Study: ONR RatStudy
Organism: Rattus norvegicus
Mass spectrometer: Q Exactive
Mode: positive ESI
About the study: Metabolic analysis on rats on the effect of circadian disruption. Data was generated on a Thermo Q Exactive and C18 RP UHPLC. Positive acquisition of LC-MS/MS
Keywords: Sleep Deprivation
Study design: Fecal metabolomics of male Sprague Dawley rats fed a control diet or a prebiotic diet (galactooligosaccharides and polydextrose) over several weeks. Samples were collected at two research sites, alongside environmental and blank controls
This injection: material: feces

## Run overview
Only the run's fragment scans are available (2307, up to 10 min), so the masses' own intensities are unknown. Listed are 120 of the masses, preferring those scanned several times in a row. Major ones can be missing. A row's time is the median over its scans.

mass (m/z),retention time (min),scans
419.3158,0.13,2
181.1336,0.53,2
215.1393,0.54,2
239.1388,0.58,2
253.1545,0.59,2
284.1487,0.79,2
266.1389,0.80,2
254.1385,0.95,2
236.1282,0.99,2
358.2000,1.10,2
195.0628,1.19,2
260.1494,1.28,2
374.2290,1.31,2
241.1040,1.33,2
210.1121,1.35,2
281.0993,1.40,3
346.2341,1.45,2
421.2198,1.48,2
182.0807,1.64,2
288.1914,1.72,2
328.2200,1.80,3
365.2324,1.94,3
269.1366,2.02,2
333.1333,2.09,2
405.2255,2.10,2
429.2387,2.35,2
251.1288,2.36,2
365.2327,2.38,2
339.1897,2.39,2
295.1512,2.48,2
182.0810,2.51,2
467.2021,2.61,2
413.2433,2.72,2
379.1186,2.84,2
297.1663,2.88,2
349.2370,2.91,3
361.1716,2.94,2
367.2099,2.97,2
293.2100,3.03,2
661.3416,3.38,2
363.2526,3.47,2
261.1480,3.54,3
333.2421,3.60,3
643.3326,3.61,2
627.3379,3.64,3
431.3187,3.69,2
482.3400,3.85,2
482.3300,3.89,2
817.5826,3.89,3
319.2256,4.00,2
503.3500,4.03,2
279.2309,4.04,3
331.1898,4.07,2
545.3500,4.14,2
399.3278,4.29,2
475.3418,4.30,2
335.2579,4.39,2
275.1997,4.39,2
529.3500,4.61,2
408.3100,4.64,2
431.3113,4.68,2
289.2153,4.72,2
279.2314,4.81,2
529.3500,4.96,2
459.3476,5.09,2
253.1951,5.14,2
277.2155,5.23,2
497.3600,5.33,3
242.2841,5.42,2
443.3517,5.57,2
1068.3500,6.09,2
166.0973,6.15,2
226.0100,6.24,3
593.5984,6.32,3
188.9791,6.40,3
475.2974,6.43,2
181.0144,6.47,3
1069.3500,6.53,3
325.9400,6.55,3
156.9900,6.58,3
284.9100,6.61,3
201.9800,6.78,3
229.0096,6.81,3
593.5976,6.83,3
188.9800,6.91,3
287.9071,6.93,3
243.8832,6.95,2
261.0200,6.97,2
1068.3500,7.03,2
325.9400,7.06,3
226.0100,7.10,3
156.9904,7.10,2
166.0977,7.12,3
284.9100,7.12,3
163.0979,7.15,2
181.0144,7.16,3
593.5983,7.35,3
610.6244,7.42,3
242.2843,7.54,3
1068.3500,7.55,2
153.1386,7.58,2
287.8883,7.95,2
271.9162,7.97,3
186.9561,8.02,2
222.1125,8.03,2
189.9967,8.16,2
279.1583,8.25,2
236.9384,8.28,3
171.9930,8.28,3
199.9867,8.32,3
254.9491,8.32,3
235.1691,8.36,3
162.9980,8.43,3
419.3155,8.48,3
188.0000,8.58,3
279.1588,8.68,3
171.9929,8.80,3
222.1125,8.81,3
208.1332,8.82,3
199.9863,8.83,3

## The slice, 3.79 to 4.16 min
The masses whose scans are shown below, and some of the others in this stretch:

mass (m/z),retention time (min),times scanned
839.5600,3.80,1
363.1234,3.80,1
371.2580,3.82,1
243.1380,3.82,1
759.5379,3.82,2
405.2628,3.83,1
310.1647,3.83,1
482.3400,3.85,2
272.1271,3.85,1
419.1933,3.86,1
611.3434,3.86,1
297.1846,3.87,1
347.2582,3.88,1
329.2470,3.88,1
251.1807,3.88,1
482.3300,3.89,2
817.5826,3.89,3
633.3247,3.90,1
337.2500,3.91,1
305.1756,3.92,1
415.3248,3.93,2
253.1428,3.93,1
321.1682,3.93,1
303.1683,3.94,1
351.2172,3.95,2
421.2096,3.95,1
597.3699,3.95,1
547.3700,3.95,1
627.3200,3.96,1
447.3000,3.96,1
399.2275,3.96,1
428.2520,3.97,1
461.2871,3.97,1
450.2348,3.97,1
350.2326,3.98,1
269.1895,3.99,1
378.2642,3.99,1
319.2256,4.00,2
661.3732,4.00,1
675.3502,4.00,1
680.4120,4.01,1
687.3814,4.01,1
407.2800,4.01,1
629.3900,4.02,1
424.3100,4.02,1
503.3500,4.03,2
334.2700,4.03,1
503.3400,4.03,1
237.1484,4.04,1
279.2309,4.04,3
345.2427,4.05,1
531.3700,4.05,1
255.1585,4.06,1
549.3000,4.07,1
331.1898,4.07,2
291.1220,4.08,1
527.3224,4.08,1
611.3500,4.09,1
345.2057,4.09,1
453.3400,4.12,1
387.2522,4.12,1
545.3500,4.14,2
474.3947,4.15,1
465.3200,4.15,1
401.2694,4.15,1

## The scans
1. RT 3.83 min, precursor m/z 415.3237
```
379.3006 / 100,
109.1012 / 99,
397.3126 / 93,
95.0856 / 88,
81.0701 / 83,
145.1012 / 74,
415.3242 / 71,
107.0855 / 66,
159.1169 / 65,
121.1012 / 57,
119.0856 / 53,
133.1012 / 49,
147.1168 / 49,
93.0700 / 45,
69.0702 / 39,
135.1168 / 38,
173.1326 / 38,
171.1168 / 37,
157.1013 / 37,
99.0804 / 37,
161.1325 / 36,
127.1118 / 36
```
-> Ion formula probably C27H43O3+. A better scan would help confirm this. Estimated probability 0.83.
Fragment ions: 415.3242 C27H43O3+ (precursor) | 397.3126 C27H41O2+ (H2O lost) | 379.3006 C27H39O+ (2 H2O lost) | 173.1326 C13H17+ | 171.1168 C13H15+ | 161.1325 C12H17+ | 159.1169 C12H15+ | 157.1013 C12H13+ | 147.1168 C11H15+ | 145.1012 C11H13+ | 135.1168 C10H15+ | 133.1012 C10H13+ | 127.1118 C8H15O+ | 119.0856 C9H11+ | 109.1012 C8H13+ | 107.0855 C8H11+ | 99.0804 C6H11O+ | 95.0856 C7H11+ | 93.0700 C7H9+ | 81.0701 C6H9+ | 69.0702 C5H9+

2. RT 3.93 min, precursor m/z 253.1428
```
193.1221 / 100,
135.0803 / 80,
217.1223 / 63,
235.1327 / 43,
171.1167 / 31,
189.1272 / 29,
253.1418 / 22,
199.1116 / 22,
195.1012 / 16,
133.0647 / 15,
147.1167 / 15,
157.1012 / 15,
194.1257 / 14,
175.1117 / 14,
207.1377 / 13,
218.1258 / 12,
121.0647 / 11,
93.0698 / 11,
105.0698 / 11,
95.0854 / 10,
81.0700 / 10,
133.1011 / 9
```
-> C12H22NaO4+; most likely C12H22O4 as [M+Na]+. No structure assigned. Another ion of the same compound would help confirm this. Estimated probability 0.92.
Fragment ions: 253.1418 C12H22NaO4+ (precursor) | 193.1221 C12H17O2+ | 175.1117 C12H15O+ | 157.1012 C12H13+ | 147.1167 C11H15+ | 135.0803 C9H11O+ | 133.1011 C10H13+ | 133.0647 C9H9O+ | 121.0647 C8H9O+ | 105.0698 C8H9+ | 95.0854 C7H11+ | 93.0698 C7H9+ | 81.0700 C6H9+

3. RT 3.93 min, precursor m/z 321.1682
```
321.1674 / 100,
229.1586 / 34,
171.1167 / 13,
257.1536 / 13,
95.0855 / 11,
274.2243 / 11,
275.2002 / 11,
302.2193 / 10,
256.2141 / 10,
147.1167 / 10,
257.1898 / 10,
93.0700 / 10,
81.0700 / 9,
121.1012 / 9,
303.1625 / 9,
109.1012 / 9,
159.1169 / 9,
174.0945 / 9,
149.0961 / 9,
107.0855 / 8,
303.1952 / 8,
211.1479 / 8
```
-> C18H25O5+; most likely C18H24O5 as [M+H]+. No structure assigned. Estimated probability 0.91.
Fragment ions: 321.1674 C18H25O5+ (precursor) | 257.1536 C17H21O2+ (CH2O2 + H2O lost) | 229.1586 C16H21O+ (C2H4O4 lost) | 211.1479 C16H19+ | 171.1167 C13H15+ | 159.1169 C12H15+ | 149.0961 C10H13O+ | 147.1167 C11H15+ | 109.1012 C8H13+ | 107.0855 C8H11+ | 95.0855 C7H11+ | 93.0700 C7H9+ | 81.0700 C6H9+

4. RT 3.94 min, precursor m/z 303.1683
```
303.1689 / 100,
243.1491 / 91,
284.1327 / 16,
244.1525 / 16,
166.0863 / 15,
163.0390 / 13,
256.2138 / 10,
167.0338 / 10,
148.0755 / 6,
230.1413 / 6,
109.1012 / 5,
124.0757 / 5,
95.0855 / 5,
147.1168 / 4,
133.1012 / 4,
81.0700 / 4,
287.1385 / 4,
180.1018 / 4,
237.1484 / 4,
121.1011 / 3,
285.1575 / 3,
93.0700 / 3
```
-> Tentatively CCC1=C(C)C(=O)NC1=Cc1[nH]c(C)c(CCC(=O)O)c1C or a related isomer (C17H22N2O3, [M+H]+). Estimated probability 0.51. Class: Tetrapyrroles and derivatives.
Fragment ions: 303.1689 C17H23N2O3+ (precursor) | 287.1385 C16H19N2O3+ (CH4 lost) | 243.1491 C15H19N2O+ (C2H4O2 lost) | 237.1484 C14H21O3+ (C3H2N2 lost) | 180.1018 C10H14NO2+ | 166.0863 C9H12NO2+ | 163.0390 C9H7O3+ | 148.0755 C9H10NO+ | 147.1168 C11H15+ | 133.1012 C10H13+ | 124.0757 C7H10NO+ | 109.1012 C8H13+ | 95.0855 C7H11+ | 81.0700 C6H9+
Candidates for C17H22N2O3 [M+H]+, with the chance of each: CCC1=C(C)C(=O)NC1=Cc1[nH]c(C)c(CCC(=O)O)c1C (28%) | CCC1=C(CC)C(=Cc2[nH]cc(CCC(=O)O)c2C)NC1=O (5%) | CCC1=C(C)C(=O)NC1=Cc1cc(C)c(CCCC(=O)O)[nH]1 (4%) | other (63%)

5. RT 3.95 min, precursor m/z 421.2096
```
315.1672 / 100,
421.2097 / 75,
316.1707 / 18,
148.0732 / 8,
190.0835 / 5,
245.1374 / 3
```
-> C23H30N2NaO4+; most likely C23H30N2O4 as [M+Na]+. No structure assigned. Estimated probability 0.73.
Fragment ions: 421.2097 C23H30N2NaO4+ (precursor) | 315.1672 C16H24N2NaO3+ | 190.0835 C9H13NNaO2+ | 148.0732 C7H11NNaO+

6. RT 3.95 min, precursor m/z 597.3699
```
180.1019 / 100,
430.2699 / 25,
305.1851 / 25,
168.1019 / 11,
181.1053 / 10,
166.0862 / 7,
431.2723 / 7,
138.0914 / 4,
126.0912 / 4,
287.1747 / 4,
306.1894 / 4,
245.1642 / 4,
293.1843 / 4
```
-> [M+H]+ of C33H48N4O6; best candidate, uncertain: Stercobilinogen, CCC1C(=O)NC(Cc2[nH]c(Cc3[nH]c(CC4NC(=O)C(C)C4CC)c(C)c3CCC(=O)O)c(CCC(=O)O)c2C)C1C. Estimated probability 0.60. Class: Tetrapyrroles and derivatives.
Fragment ions: 430.2699 C24H36N3O4+ | 305.1851 C17H25N2O3+ | 287.1747 C17H23N2O2+ | 180.1019 C10H14NO2+ | 168.1019 C9H14NO2+ | 166.0862 C9H12NO2+ | 138.0914 C8H12NO+ | 126.0912 C7H12NO+
Candidates for C33H48N4O6 [M+H]+, with the chance of each: Stercobilinogen, CCC1C(=O)NC(Cc2[nH]c(Cc3[nH]c(CC4NC(=O)C(C)C4CC)c(C)c3CCC(=O)O)c(CCC(=O)O)c2C)C1C (60%) | other (40%)

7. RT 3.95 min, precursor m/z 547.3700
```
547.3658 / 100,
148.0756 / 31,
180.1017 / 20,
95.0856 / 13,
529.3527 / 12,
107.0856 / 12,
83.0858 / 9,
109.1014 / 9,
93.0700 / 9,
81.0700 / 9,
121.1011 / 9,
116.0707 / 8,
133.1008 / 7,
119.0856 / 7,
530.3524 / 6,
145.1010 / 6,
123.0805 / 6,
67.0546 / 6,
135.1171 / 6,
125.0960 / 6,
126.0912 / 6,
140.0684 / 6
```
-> Fragments with one fitting formula: 145.1010 C11H13+, 135.1171 C10H15+, 133.1008 C10H13+, 119.0856 C9H11+, 116.0707 C5H10NO2+, 109.1014 C8H13+, 107.0856 C8H11+, 95.0856 C7H11+, 93.0700 C7H9+, 83.0858 C6H11+, 81.0700 C6H9+, 67.0546 C5H7+.

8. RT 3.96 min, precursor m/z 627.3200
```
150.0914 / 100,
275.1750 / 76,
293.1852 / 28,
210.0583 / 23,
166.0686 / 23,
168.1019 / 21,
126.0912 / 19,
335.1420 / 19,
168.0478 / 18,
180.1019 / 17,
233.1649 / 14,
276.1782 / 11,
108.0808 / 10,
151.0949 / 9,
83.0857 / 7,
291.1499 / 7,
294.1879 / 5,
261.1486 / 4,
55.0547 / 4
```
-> Ion formula probably C33H47N4O6S+. Estimated probability 0.81.
Fragment ions: 293.1852 C16H25N2O3+ | 275.1750 C16H23N2O2+ | 261.1486 C16H21O3+ | 233.1649 C14H21N2O+ | 210.0583 C10H12NO2S+ | 180.1019 C10H14NO2+ | 168.1019 C9H14NO2+ | 168.0478 C8H10NOS+ | 166.0686 C9H12NS+ | 150.0914 C9H12NO+ | 126.0912 C7H12NO+ | 108.0808 C7H10N+ | 83.0857 C6H11+

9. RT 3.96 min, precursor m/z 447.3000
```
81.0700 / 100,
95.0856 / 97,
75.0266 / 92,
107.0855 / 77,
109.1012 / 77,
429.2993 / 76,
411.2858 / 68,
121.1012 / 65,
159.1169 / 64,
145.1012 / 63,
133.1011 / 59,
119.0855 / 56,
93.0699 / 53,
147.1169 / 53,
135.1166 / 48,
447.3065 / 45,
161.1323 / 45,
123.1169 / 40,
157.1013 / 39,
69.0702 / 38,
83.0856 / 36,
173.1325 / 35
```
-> Fragments with one fitting formula: 173.1325 C13H17+, 161.1323 C12H17+, 159.1169 C12H15+, 157.1013 C12H13+, 147.1169 C11H15+, 145.1012 C11H13+, 135.1166 C10H15+, 133.1011 C10H13+, 123.1169 C9H15+, 119.0855 C9H11+, 109.1012 C8H13+, 107.0855 C8H11+, 95.0856 C7H11+, 93.0699 C7H9+, 83.0856 C6H11+, 81.0700 C6H9+, 69.0702 C5H9+.

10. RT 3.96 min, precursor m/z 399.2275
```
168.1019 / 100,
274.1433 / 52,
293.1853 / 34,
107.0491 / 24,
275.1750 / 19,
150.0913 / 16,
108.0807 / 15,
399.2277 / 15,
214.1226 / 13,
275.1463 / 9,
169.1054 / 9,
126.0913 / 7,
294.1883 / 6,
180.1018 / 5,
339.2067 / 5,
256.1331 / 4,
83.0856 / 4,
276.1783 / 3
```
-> Elutes with scan 5, and together they fit one molecule, C23H30N2O4, as [M+Na]+ there and [M+H]+ here. That would make the ion C23H31N2O4+.
Fragment ions: 399.2277 C23H31N2O4+ (precursor) | 339.2067 C21H27N2O2+ (C2H4O2 lost) | 293.1853 C16H25N2O3+ | 275.1750 C16H23N2O2+ | 274.1433 C16H20NO3+ | 256.1331 C16H18NO2+ | 214.1226 C14H16NO+ | 180.1018 C10H14NO2+ | 168.1019 C9H14NO2+ | 150.0913 C9H12NO+ | 126.0913 C7H12NO+ | 108.0807 C7H10N+ | 107.0491 C7H7O+ | 83.0856 C6H11+

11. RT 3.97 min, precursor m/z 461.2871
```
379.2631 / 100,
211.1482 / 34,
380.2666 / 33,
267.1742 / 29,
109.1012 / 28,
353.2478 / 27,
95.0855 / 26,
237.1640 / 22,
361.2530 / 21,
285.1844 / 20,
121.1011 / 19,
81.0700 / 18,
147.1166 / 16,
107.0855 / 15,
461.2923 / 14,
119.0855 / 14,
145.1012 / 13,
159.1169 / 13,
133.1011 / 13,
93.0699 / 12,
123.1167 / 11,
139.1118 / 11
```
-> Ion formula probably C27H41O6+. A better scan would help confirm this. Estimated probability 0.71.
Fragment ions: 461.2923 C27H41O6+ (precursor) | 379.2631 C26H35O2+ | 361.2530 C26H33O+ | 353.2478 C24H33O2+ | 285.1844 C19H25O2+ | 267.1742 C19H23O+ | 237.1640 C18H21+ | 211.1482 C16H19+ | 159.1169 C12H15+ | 147.1166 C11H15+ | 145.1012 C11H13+ | 139.1118 C9H15O+ | 133.1011 C10H13+ | 123.1167 C9H15+ | 119.0855 C9H11+ | 109.1012 C8H13+ | 107.0855 C8H11+ | 95.0855 C7H11+ | 93.0699 C7H9+ | 81.0700 C6H9+

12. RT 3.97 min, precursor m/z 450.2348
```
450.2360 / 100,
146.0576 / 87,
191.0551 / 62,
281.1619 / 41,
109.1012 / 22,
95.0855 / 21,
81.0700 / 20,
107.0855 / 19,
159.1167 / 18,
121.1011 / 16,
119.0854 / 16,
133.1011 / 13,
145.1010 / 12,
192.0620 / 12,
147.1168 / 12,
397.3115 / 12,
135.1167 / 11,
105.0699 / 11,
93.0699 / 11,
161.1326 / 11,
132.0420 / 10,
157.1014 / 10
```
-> Fragments with one fitting formula: 161.1326 C12H17+, 159.1167 C12H15+, 157.1014 C12H13+, 147.1168 C11H15+, 145.1010 C11H13+, 135.1167 C10H15+, 133.1011 C10H13+, 119.0854 C9H11+, 109.1012 C8H13+, 107.0855 C8H11+, 105.0699 C8H9+, 95.0855 C7H11+, 93.0699 C7H9+, 81.0700 C6H9+.

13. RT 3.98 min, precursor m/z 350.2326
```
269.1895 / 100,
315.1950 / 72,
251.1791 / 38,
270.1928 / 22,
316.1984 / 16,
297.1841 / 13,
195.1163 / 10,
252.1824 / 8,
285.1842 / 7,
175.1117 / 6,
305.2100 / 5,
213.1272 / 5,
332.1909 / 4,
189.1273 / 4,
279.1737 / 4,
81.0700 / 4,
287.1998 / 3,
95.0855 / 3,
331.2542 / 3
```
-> Tentatively CC(C)(O)c1ccc2c(c1)C(O)CC1C(C)(C(=O)O)CCCC21C or a related isomer (C20H28O4, [M+NH4]+). Estimated probability 0.65.
Fragment ions: 315.1950 C20H27O3+ (H2O + NH3 lost) | 305.2100 C19H29O3+ (CH3NO lost) | 297.1841 C20H25O2+ (2 H2O + NH3 lost) | 285.1842 C19H25O2+ | 269.1895 C19H25O+ | 251.1791 C19H23+ | 175.1117 C12H15O+
Candidates for C20H28O4 [M+NH4]+, with the chance of each: CC(C)(O)c1ccc2c(c1)C(O)CC1C(C)(C(=O)O)CCCC21C (28%) | CC(CO)c1ccc2c(c1)C(O)CC1C(C)(C(=O)O)CCCC21C (12%) | 1beta,7beta-Dihydroxydehydroabietic acid, CC(C)c1ccc2c(c1)C(O)CC1C(C)(C(=O)O)CCC(O)C21C (5%) | CC(C)(O)c1ccc2c(c1)CCC1C(C)(C(=O)O)CCC(O)C21C (3%) | CC(O)(CO)c1ccc2c(c1)CCC1C(C)(C(=O)O)CCCC21C (3%) | other (49%)

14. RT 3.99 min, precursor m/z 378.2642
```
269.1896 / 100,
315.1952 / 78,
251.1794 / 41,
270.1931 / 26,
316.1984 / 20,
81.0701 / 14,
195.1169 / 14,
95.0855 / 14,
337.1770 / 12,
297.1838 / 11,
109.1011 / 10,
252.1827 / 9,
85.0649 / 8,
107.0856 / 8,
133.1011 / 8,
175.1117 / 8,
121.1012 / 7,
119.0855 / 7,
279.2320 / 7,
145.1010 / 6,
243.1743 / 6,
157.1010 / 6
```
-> C22H36NO4+; most likely C22H32O4 as [M+NH4]+. No structure assigned. Estimated probability 0.84. Class: Prenol lipids.
Fragment ions: 315.1952 C20H27O3+ | 297.1838 C20H25O2+ | 279.2320 C18H31O2+ (C4H5NO2 lost) | 269.1896 C19H25O+ | 251.1794 C19H23+ | 243.1743 C17H23O+ | 195.1169 C15H15+ | 175.1117 C12H15O+ | 157.1010 C12H13+ | 145.1010 C11H13+ | 133.1011 C10H13+ | 119.0855 C9H11+ | 109.1011 C8H13+ | 107.0856 C8H11+ | 95.0855 C7H11+ | 85.0649 C5H9O+ | 81.0701 C6H9+

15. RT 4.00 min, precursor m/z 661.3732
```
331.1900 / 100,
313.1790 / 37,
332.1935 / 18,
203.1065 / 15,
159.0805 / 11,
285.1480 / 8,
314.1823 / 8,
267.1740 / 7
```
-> The ion is C40H53O8+. Estimated probability 0.97.
Fragment ions: 331.1900 C20H27O4+ | 313.1790 C20H25O3+ | 285.1480 C18H21O3+ | 267.1740 C19H23O+ | 203.1065 C13H15O2+ | 159.0805 C11H11O+

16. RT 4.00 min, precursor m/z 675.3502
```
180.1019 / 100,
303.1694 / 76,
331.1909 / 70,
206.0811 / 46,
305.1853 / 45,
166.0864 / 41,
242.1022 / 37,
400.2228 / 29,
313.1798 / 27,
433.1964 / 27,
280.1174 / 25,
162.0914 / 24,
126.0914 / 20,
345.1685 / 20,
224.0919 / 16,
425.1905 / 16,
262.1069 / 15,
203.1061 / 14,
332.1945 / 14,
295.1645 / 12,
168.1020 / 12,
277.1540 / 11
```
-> Unknown.

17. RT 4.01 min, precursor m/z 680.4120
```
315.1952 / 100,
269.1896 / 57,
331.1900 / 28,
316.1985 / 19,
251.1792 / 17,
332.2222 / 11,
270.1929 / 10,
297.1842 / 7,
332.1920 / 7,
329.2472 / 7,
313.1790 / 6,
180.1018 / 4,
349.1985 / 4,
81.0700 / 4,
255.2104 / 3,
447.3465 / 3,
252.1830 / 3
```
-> Ion formula probably C40H58NO8+. Estimated probability 0.56.
Fragment ions: 332.2222 C20H30NO3+ | 331.1900 C20H27O4+ | 329.2472 C22H33O2+ | 315.1952 C20H27O3+ | 313.1790 C20H25O3+ | 297.1842 C20H25O2+ | 269.1896 C19H25O+ | 251.1792 C19H23+

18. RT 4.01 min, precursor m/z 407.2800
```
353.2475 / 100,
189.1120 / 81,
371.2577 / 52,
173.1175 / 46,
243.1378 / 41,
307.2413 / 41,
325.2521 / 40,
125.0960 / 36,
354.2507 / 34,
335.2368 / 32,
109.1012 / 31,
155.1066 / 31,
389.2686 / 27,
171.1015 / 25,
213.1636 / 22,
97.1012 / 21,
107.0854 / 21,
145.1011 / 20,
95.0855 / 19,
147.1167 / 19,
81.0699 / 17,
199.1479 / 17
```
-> C24H38O5, [M+H]+: 3-alpha-7-beta-12-keto or an isomer (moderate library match). CC(CCC(=O)O)C1CCC2C3C(O)CC4CC(O)CCC4(C)C3CC(=O)C12C. (Steroids and steroid derivatives).
Fragment ions: 389.2686 C24H37O4+ (H2O lost) | 371.2577 C24H35O3+ (2 H2O lost) | 353.2475 C24H33O2+ (3 H2O lost) | 335.2368 C24H31O+ | 325.2521 C23H33O+ | 307.2413 C23H31+ | 213.1636 C16H21+ | 199.1479 C15H19+ | 147.1167 C11H15+ | 145.1011 C11H13+ | 109.1012 C8H13+ | 107.0854 C8H11+ | 95.0855 C7H11+ | 81.0699 C6H9+

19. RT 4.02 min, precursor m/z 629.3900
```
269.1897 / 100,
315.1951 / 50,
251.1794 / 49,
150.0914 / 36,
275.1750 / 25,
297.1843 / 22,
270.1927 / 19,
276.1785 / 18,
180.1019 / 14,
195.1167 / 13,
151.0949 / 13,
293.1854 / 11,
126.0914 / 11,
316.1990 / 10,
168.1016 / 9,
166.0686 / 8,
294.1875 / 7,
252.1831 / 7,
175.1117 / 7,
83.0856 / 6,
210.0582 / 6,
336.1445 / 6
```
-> Fragments with one fitting formula: 83.0856 C6H11+.

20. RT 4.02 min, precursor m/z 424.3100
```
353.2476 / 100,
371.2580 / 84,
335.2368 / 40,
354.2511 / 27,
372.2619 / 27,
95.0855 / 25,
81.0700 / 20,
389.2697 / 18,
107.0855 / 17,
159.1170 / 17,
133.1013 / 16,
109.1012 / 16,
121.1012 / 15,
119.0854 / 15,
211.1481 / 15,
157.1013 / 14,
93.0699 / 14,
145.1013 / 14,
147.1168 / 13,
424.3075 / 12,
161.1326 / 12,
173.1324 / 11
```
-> Fragments with one fitting formula: 173.1324 C13H17+, 161.1326 C12H17+, 159.1170 C12H15+, 157.1013 C12H13+, 147.1168 C11H15+, 145.1013 C11H13+, 133.1013 C10H13+, 119.0854 C9H11+, 109.1012 C8H13+, 107.0855 C8H11+, 95.0855 C7H11+, 93.0699 C7H9+, 81.0700 C6H9+.

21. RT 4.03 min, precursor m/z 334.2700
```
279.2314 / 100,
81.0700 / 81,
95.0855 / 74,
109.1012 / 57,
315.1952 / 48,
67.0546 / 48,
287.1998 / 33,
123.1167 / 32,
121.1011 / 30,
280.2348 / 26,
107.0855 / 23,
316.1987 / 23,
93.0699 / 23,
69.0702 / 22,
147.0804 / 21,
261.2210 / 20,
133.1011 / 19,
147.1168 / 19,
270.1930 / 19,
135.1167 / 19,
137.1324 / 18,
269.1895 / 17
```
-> Formula candidates: C16H36N3O4+, score 0.08. Fragments with one fitting formula: 137.1324 C10H17+, 133.1011 C10H13+, 123.1167 C9H15+, 109.1012 C8H13+, 107.0855 C8H11+, 95.0855 C7H11+, 93.0699 C7H9+, 81.0700 C6H9+, 69.0702 C5H9+, 67.0546 C5H7+.

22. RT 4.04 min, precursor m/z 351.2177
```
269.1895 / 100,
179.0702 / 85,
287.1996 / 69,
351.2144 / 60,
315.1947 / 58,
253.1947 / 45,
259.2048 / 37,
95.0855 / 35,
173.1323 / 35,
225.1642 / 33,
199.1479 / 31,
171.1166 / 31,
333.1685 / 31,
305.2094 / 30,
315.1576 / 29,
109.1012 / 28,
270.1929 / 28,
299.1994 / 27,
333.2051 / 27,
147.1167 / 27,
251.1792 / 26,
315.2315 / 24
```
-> C20H31O5+; most likely C20H30O5 as [M+H]+. No structure assigned. Estimated probability 0.82.
Fragment ions: 351.2144 C20H31O5+ (precursor) | 333.2051 C20H29O4+ (H2O lost) | 315.1947 C20H27O3+ (2 H2O lost) | 305.2094 C19H29O3+ (CH2O2 lost) | 287.1996 C19H27O2+ (CH2O2 + H2O lost) | 269.1895 C19H25O+ | 259.2048 C18H27O+ (C2H4O4 lost) | 253.1947 C19H25+ | 251.1792 C19H23+ | 225.1642 C17H21+ | 199.1479 C15H19+ | 179.0702 C10H11O3+ | 173.1323 C13H17+ | 171.1166 C13H15+ | 147.1167 C11H15+ | 109.1012 C8H13+ | 95.0855 C7H11+
Candidates for C20H30O5 [M+H]+, with the chance of each: CC1C(=O)C23CC(O)C4C(C)(C(=O)O)CCCC4(C)C2(O)CCC1C3 (18%) | CC(C)C1(OO)C=C2C(=O)CC3C(C)(C(=O)O)CCCC3(C)C2CC1 (4%) | other (78%)

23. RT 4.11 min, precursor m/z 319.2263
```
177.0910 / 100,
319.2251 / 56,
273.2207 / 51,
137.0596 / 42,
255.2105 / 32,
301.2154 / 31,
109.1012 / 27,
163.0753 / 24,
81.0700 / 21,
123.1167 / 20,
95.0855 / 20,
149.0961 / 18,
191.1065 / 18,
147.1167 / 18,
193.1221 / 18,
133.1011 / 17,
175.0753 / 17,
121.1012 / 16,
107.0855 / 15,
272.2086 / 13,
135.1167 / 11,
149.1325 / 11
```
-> The ion is C20H31O3+. Estimated probability 1.00.
Fragment ions: 319.2251 C20H31O3+ (precursor) | 301.2154 C20H29O2+ (H2O lost) | 273.2207 C19H29O+ (CH2O2 lost) | 255.2105 C19H27+ (CH2O2 + H2O lost) | 193.1221 C12H17O2+ | 191.1065 C12H15O2+ | 177.0910 C11H13O2+ | 175.0753 C11H11O2+ | 163.0753 C10H11O2+ | 149.1325 C11H17+ | 149.0961 C10H13O+ | 147.1167 C11H15+ | 137.0596 C8H9O2+ | 135.1167 C10H15+ | 133.1011 C10H13+ | 123.1167 C9H15+ | 109.1012 C8H13+ | 107.0855 C8H11+ | 95.0855 C7H11+ | 81.0700 C6H9+

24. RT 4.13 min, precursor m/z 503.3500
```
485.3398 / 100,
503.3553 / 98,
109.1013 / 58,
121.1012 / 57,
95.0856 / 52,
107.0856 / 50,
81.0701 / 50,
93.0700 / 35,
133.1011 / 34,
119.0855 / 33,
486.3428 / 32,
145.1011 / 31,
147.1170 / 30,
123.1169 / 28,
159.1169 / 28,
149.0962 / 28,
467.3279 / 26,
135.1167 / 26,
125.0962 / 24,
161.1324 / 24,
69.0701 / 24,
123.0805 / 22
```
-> Formula candidates: C34H47O3+, score 0.57; C29H47N2O5+, score 0.32. Under C34H47O3+: assigned product ions: 485.3398 C34H45O2+, 467.3279 C34H43O+, 161.1324 C12H17+, 159.1169 C12H15+, 149.0962 C10H13O+, 147.1170 C11H15+, 145.1011 C11H13+, 135.1167 C10H15+, 133.1011 C10H13+, 125.0962 C8H13O+, 123.1169 C9H15+, 123.0805 C8H11O+, 119.0855 C9H11+, 109.1013 C8H13+, 107.0856 C8H11+, 95.0856 C7H11+, 93.0700 C7H9+, 81.0701 C6H9+, 69.0701 C5H9+. Neutral losses: H2O to 485.3398, 2 H2O to 467.3279.

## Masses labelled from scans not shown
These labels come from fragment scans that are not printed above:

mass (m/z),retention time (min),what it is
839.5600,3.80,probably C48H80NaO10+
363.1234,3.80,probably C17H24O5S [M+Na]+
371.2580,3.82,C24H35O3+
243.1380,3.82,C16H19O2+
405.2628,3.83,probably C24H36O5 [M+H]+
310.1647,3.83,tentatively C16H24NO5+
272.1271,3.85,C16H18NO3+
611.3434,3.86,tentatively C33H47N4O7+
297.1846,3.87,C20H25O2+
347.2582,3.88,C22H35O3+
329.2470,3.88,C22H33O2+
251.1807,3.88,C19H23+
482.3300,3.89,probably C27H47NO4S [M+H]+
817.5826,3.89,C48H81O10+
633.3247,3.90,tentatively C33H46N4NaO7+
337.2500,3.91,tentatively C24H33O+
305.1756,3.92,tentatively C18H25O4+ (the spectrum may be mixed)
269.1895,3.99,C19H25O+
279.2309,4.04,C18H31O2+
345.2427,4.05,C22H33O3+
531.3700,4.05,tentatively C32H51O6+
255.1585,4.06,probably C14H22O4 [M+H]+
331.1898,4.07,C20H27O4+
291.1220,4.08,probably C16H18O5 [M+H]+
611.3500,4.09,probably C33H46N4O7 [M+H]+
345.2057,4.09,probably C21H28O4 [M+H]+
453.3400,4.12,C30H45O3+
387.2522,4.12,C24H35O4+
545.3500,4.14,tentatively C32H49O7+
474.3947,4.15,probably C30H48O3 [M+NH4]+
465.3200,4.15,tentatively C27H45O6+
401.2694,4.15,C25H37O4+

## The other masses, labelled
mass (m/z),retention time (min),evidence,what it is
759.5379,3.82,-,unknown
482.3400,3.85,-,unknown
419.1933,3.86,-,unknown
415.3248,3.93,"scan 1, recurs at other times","tentatively C27H43O3+ (perhaps background, or a peak's tail)"
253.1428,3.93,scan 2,probably C12H22O4 [M+Na]+
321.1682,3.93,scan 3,probably C18H24O5 [M+H]+
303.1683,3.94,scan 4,"tentatively CCC1=C(C)C(=O)NC1=Cc1[nH]c(C)c(CCC(=O)O)c1C or an isomer, C17H22N2O3 [M+H]+"
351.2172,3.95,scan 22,probably C20H30O5 [M+H]+
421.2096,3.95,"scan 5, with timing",probably [M+Na]+ of the molecule that gives 399.2275 (C23H30N2O4)
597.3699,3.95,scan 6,"tentatively Stercobilinogen, C33H48N4O6 [M+H]+"
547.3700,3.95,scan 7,unknown
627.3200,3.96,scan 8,tentatively C33H47N4O6S+
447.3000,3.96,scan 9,unknown
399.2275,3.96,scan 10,probably C23H30N2O4 [M+H]+
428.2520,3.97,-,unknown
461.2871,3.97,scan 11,tentatively C27H41O6+
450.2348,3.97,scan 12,unknown
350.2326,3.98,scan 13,"tentatively CC(C)(O)c1ccc2c(c1)C(O)CC1C(C)(C(=O)O)CCCC21C or an isomer, C20H28O4 [M+NH4]+"
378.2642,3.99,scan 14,probably C22H32O4 [M+NH4]+
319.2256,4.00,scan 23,C20H31O3+
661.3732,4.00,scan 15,C40H53O8+
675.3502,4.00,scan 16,unknown
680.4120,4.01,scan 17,tentatively C40H58NO8+
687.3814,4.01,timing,probably [2M+Na]+ of the molecule that gives 350.2326 (C20H28O4)
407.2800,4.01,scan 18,"tentatively 3-alpha-7-beta-12-keto or an isomer, C24H38O5 [M+H]+"
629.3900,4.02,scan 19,unknown
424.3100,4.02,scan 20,unknown
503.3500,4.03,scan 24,unknown
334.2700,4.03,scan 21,unknown
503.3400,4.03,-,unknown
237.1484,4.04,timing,probably [M+H-H2O]+ of the molecule that gives 255.1585 (C14H22O4)
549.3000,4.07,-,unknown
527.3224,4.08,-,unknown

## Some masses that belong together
- At 3.96 min, 2 masses probably come from one molecule, C23H30N2O4: 399.2275 [M+H]+ and 421.2096 [M+Na]+.
- At 3.98 min, 2 masses probably come from one molecule, tentatively CC(C)(O)c1ccc2c(c1)C(O)CC1C(C)(C(=O)O)CCCC21C or an isomer (C20H28O4): 350.2326 [M+NH4]+ and 687.3814 [2M+Na]+.
- At 4.06 min, 2 masses probably come from one molecule, C14H22O4: 255.1585 [M+H]+ and 237.1484 [M+H-H2O]+.